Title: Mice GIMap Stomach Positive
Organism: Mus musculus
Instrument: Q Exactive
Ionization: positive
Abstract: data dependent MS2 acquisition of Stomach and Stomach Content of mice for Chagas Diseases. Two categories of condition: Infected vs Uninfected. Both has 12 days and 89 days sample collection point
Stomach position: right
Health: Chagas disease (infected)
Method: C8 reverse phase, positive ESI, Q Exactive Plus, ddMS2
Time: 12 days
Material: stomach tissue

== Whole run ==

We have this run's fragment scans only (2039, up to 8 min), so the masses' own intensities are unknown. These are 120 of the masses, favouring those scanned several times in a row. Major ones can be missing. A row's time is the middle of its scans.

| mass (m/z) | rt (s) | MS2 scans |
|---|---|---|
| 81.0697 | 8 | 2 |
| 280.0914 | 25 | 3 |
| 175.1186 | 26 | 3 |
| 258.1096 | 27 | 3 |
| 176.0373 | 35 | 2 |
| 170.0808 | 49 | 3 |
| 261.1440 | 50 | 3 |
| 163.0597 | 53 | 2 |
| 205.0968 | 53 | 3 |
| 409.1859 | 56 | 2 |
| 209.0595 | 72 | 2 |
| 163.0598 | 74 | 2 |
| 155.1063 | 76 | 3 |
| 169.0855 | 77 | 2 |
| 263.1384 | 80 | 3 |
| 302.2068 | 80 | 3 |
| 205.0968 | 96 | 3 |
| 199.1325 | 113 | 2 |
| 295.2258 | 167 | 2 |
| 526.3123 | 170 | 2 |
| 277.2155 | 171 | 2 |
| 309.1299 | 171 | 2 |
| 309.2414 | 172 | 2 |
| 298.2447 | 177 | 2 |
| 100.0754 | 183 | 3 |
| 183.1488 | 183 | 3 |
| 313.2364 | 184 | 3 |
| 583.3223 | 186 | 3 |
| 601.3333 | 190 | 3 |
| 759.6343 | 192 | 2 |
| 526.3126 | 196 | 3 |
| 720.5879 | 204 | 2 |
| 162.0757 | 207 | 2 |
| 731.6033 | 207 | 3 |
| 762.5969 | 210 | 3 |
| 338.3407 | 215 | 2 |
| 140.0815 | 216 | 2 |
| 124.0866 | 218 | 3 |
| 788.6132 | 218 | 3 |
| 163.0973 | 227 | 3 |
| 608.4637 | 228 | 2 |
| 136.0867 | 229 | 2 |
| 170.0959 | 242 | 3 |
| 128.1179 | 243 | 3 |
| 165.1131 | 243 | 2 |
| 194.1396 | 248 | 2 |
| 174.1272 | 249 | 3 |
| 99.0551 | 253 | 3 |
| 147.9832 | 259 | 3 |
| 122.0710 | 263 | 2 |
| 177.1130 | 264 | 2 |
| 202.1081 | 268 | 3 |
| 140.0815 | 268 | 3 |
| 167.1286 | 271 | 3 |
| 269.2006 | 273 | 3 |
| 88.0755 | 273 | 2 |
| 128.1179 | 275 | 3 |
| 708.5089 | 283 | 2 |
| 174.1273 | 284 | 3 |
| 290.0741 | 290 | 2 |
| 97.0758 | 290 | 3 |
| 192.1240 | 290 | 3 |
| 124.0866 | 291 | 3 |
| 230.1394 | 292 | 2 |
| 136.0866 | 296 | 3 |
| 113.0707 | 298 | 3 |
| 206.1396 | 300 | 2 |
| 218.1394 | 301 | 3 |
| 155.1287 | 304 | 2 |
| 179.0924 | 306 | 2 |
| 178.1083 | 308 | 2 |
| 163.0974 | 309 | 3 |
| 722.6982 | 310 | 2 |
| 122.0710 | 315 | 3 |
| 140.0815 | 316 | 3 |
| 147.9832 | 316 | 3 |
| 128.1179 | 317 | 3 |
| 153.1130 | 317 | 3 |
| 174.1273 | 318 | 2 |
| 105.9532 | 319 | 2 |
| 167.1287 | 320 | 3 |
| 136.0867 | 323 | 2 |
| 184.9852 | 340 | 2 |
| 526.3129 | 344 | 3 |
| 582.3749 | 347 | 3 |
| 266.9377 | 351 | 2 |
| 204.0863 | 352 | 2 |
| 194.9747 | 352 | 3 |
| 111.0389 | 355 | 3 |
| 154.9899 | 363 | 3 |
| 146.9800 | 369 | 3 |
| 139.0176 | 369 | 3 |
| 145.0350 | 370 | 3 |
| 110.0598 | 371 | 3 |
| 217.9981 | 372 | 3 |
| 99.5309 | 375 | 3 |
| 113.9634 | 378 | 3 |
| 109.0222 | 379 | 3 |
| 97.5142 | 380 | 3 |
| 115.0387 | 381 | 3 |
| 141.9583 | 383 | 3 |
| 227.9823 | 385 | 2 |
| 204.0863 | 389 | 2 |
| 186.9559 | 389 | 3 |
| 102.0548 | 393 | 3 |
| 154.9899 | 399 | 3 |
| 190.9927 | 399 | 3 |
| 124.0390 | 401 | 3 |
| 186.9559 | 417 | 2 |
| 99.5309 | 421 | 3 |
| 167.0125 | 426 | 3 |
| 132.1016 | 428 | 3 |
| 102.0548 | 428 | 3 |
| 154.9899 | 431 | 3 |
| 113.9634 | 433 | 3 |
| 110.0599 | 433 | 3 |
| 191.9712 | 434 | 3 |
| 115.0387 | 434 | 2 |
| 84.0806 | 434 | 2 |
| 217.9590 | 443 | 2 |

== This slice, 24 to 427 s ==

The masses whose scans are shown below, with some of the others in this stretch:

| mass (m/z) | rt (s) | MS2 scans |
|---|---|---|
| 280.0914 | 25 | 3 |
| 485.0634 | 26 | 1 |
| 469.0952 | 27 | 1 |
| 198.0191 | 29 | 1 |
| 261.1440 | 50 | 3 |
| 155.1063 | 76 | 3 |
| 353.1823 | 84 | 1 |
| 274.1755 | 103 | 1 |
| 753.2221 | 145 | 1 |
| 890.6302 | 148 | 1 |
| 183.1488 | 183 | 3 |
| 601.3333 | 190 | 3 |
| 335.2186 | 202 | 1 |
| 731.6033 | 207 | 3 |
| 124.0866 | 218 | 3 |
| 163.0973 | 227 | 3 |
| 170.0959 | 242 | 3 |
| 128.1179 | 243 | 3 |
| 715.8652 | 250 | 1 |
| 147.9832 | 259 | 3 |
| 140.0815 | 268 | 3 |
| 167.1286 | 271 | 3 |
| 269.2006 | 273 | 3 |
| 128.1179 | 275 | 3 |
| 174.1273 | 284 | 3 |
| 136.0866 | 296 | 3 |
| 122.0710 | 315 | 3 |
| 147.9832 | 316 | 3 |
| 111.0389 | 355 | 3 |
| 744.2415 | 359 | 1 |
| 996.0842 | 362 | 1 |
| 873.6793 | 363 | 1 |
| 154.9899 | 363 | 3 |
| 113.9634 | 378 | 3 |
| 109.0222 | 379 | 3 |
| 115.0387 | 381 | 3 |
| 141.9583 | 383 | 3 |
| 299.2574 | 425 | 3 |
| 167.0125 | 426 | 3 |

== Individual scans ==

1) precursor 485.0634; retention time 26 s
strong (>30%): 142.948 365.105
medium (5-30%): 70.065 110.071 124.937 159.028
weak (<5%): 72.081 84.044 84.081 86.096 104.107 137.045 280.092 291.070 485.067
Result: Small ions: 110.071 C5H8N3+, 70.065 C4H8N+.

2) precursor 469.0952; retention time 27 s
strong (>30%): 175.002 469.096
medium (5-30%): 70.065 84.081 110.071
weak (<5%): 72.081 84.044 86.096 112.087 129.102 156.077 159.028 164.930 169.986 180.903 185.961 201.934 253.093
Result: Small ions: 156.077 C6H10N3O2+, 129.102 C6H13N2O+, 110.071 C5H8N3+, 84.081 C5H10N+, 84.044 C4H6NO+, 72.081 C4H10N+, 70.065 C4H8N+. Often a marker: 110.071 (histidine immonium), 84.081 (lysine or pipecolate immonium), 70.065 (proline immonium); isomers are possible.

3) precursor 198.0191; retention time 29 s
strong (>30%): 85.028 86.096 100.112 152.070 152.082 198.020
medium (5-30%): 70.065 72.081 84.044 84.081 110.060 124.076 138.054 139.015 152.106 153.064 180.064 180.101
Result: No confident match or formula.

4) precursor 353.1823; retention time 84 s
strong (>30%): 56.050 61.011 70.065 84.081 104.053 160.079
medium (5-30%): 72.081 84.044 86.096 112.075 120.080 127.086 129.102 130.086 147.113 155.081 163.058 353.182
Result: Small ions: 155.081 C7H11N2O2+, 147.113 C6H15N2O2+, 130.086 C6H12NO2+, 129.102 C6H13N2O+, 127.086 C6H11N2O+, 120.080 C8H10N+, 112.075 C6H10NO+, 86.096 C5H12N+, 84.081 C5H10N+, 84.044 C4H6NO+, 72.081 C4H10N+, 70.065 C4H8N+, 56.050 C3H6N+. Often a marker: 86.096 (leucine or isoleucine immonium), 84.081 (lysine or pipecolate immonium), 84.044 (glutamate or glutamine fragment); isomers are possible.

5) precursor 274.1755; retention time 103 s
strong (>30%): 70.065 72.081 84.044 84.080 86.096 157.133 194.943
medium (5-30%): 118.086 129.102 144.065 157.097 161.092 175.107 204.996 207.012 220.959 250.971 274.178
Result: Tentative composition C12H24N3O4+. Estimated probability 0.66.
Ranked candidates for C12H23N3O4 [M+H]+: Leu-Ala-Ala, CC(C)CC(N)C(=O)NC(C)C(=O)NC(C)C(=O)O (0.18) | Ile-Ala-Ala, CCC(C)C(N)C(=O)NC(C)C(=O)NC(C)C(=O)O (0.13) | Gly-Val-Val, CC(C)C(NC(=O)C(NC(=O)CN)C(C)C)C(=O)O (0.07) | none of these (0.62)
Assigned peaks: 274.178 C12H24N3O4+ precursor | 175.107 C7H15N2O3+ (C5H9NO lost) | 161.092 C6H13N2O3+ (C6H11NO lost) | 157.133 C8H17N2O+ (C4H7NO3 lost) | 157.097 C7H13N2O2+ (C5H11NO2 lost) | 144.065 C6H10NO3+ (C6H14N2O lost) | 129.102 C6H13N2O+ (C6H11NO3 lost) | 118.086 C5H12NO2+ (C7H12N2O2 lost) | 86.096 C5H12N+ (C7H12N2O4 lost) | 84.080 C5H10N+ (C7H14N2O4 lost) | 84.044 C4H6NO+ (C8H18N2O3 lost) | 72.081 C4H10N+ | 70.065 C4H8N+

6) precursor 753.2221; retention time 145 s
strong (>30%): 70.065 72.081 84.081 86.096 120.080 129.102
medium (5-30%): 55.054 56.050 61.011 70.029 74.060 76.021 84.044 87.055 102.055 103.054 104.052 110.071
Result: Small ions: 129.102 C6H13N2O+, 120.080 C8H10N+, 110.071 C5H8N3+, 103.054 C8H7+, 102.055 C4H8NO2+, 87.055 C3H7N2O+, 86.096 C5H12N+, 84.081 C5H10N+, 84.044 C4H6NO+, 74.060 C3H8NO+, 72.081 C4H10N+, 70.065 C4H8N+, 70.029 C3H4NO+, 56.050 C3H6N+, 55.054 C4H7+. Often a marker: 120.080 (phenylalanine immonium), 110.071 (histidine immonium), 86.096 (leucine or isoleucine immonium); isomers are possible.

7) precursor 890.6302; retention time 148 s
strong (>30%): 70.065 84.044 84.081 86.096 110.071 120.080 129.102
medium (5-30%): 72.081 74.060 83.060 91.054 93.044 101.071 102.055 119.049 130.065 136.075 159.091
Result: Small ions: 159.091 C10H11N2+, 136.075 C8H10NO+, 130.065 C9H8N+, 129.102 C6H13N2O+, 120.080 C8H10N+, 110.071 C5H8N3+, 102.055 C4H8NO2+, 101.071 C4H9N2O+, 93.044 C5H5N2+, 91.054 C7H7+, 86.096 C5H12N+, 84.081 C5H10N+, 84.044 C4H6NO+, 83.060 C4H7N2+, 74.060 C3H8NO+, 72.081 C4H10N+, 70.065 C4H8N+. Often a marker: 136.075 (tyrosine immonium), 120.080 (phenylalanine immonium), 110.071 (histidine immonium); isomers are possible.

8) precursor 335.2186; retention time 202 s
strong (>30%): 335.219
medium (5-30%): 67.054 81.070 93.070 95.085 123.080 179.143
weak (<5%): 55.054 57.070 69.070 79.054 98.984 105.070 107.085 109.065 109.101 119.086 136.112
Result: Ion C18H32NaO4+, likely [M+Na]+ of C18H32O4; structure open. Another ion of the same compound would help confirm this. Estimated probability 0.74.
Assigned peaks: 335.219 C18H32NaO4+ precursor | 179.143 C12H19O+ (C6H13NaO3 lost) | 123.080 C8H11O+ | 119.086 C9H11+ | 109.101 C8H13+ | 109.065 C7H9O+ | 107.085 C8H11+ | 105.070 C8H9+ | 95.085 C7H11+ | 93.070 C7H9+ | 81.070 C6H9+ | 79.054 C6H7+ | 69.070 C5H9+ | 67.054 C5H7+ | 57.070 C4H9+ | 55.054 C4H7+

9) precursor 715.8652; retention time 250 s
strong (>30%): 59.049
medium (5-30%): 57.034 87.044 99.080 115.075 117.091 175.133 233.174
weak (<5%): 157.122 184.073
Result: Small ions: 117.091 C6H13O2+, 115.075 C6H11O2+, 99.080 C6H11O+, 87.044 C4H7O2+, 59.049 C3H7O+, 57.034 C3H5O+.

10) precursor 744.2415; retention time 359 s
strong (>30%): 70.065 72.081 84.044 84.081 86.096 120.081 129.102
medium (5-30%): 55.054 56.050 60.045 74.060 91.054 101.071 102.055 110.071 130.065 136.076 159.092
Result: Small ions: 159.092 C10H11N2+, 136.076 C8H10NO+, 130.065 C9H8N+, 129.102 C6H13N2O+, 120.081 C8H10N+, 110.071 C5H8N3+, 102.055 C4H8NO2+, 101.071 C4H9N2O+, 91.054 C7H7+, 86.096 C5H12N+, 84.081 C5H10N+, 84.044 C4H6NO+, 74.060 C3H8NO+, 72.081 C4H10N+, 70.065 C4H8N+, 60.045 C2H6NO+, 56.050 C3H6N+, 55.054 C4H7+. Often a marker: 136.076 (tyrosine immonium), 120.081 (phenylalanine immonium), 110.071 (histidine immonium); isomers are possible. Tentative formulas, best first: C29H43N3NaO18+ 0.09.

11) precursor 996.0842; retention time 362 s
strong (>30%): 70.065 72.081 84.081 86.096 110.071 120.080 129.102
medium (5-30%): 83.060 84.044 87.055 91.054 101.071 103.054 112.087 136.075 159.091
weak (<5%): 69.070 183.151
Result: Small ions: 159.091 C10H11N2+, 136.075 C8H10NO+, 129.102 C6H13N2O+, 120.080 C8H10N+, 112.087 C5H10N3+, 110.071 C5H8N3+, 103.054 C8H7+, 101.071 C4H9N2O+, 91.054 C7H7+, 87.055 C3H7N2O+, 86.096 C5H12N+, 84.081 C5H10N+, 84.044 C4H6NO+, 83.060 C4H7N2+, 72.081 C4H10N+, 70.065 C4H8N+. Often a marker: 136.075 (tyrosine immonium), 120.080 (phenylalanine immonium), 110.071 (histidine immonium); isomers are possible.

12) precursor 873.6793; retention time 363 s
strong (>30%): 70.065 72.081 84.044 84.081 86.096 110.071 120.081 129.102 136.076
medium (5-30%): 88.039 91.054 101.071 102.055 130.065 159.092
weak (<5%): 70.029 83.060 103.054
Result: Small ions: 136.076 C8H10NO+, 130.065 C9H8N+, 129.102 C6H13N2O+, 120.081 C8H10N+, 110.071 C5H8N3+, 102.055 C4H8NO2+, 101.071 C4H9N2O+, 91.054 C7H7+, 88.039 C3H6NO2+, 86.096 C5H12N+, 84.081 C5H10N+, 84.044 C4H6NO+, 72.081 C4H10N+, 70.065 C4H8N+. Often a marker: 136.076 (tyrosine immonium), 120.081 (phenylalanine immonium), 110.071 (histidine immonium); isomers are possible.

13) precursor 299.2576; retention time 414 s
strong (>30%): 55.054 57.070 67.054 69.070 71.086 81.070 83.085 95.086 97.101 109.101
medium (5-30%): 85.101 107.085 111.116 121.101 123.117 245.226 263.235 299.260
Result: Ion C18H35O3+, likely [M+H]+ of C18H34O3; structure open. Estimated probability 0.82. Likely class: Fatty Acyls.
Assigned peaks: 299.260 C18H35O3+ precursor | 245.226 C18H29+ (3 H2O lost) | 123.117 C9H15+ (C9H20O3 lost) | 121.101 C9H13+ | 111.116 C8H15+ (C10H20O3 lost) | 109.101 C8H13+ (C10H22O3 lost) | 107.085 C8H11+ | 97.101 C7H13+ | 95.086 C7H11+ | 85.101 C6H13+ | 83.085 C6H11+ | 81.070 C6H9+ | 71.086 C5H11+ | 69.070 C5H9+ | 67.054 C5H7+ | 57.070 C4H9+ | 55.054 C4H7+

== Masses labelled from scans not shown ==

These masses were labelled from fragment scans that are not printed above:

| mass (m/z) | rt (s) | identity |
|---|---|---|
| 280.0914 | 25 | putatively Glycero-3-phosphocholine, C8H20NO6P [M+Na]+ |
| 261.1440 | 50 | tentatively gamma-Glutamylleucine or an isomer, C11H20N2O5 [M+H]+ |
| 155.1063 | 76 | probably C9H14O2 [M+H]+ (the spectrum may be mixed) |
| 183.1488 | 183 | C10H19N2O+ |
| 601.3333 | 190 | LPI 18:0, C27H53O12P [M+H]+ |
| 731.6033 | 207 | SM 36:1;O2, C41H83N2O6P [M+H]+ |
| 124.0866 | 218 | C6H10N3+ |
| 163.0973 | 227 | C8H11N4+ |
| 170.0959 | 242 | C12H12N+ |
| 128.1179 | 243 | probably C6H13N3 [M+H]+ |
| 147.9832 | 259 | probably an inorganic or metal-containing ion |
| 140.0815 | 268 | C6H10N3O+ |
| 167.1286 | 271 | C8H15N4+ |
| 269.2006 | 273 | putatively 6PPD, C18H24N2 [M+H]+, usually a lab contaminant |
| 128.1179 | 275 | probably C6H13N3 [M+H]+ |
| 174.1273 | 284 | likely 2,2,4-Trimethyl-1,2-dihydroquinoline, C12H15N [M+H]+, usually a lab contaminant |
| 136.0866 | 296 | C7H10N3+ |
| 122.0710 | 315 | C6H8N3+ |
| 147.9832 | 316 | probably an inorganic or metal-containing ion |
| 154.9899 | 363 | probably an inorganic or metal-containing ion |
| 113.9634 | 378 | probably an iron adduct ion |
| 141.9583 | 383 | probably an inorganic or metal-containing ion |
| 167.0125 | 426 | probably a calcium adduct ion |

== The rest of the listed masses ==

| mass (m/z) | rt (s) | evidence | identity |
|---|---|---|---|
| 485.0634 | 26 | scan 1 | no label |
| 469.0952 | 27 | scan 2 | no label |
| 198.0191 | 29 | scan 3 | no label |
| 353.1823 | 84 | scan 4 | no label |
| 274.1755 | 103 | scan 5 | tentatively C12H24N3O4+ |
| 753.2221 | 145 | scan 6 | no label |
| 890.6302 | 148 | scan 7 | no label |
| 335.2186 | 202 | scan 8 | probably C18H32O4 [M+Na]+ |
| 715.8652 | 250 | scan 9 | no label |
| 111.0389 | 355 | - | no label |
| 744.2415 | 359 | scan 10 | no label |
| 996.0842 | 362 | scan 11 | no label |
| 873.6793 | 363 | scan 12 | no label |
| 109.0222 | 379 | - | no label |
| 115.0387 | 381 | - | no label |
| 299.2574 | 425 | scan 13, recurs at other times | probably C18H34O3 [M+H]+ (perhaps background, or a peak's tail) |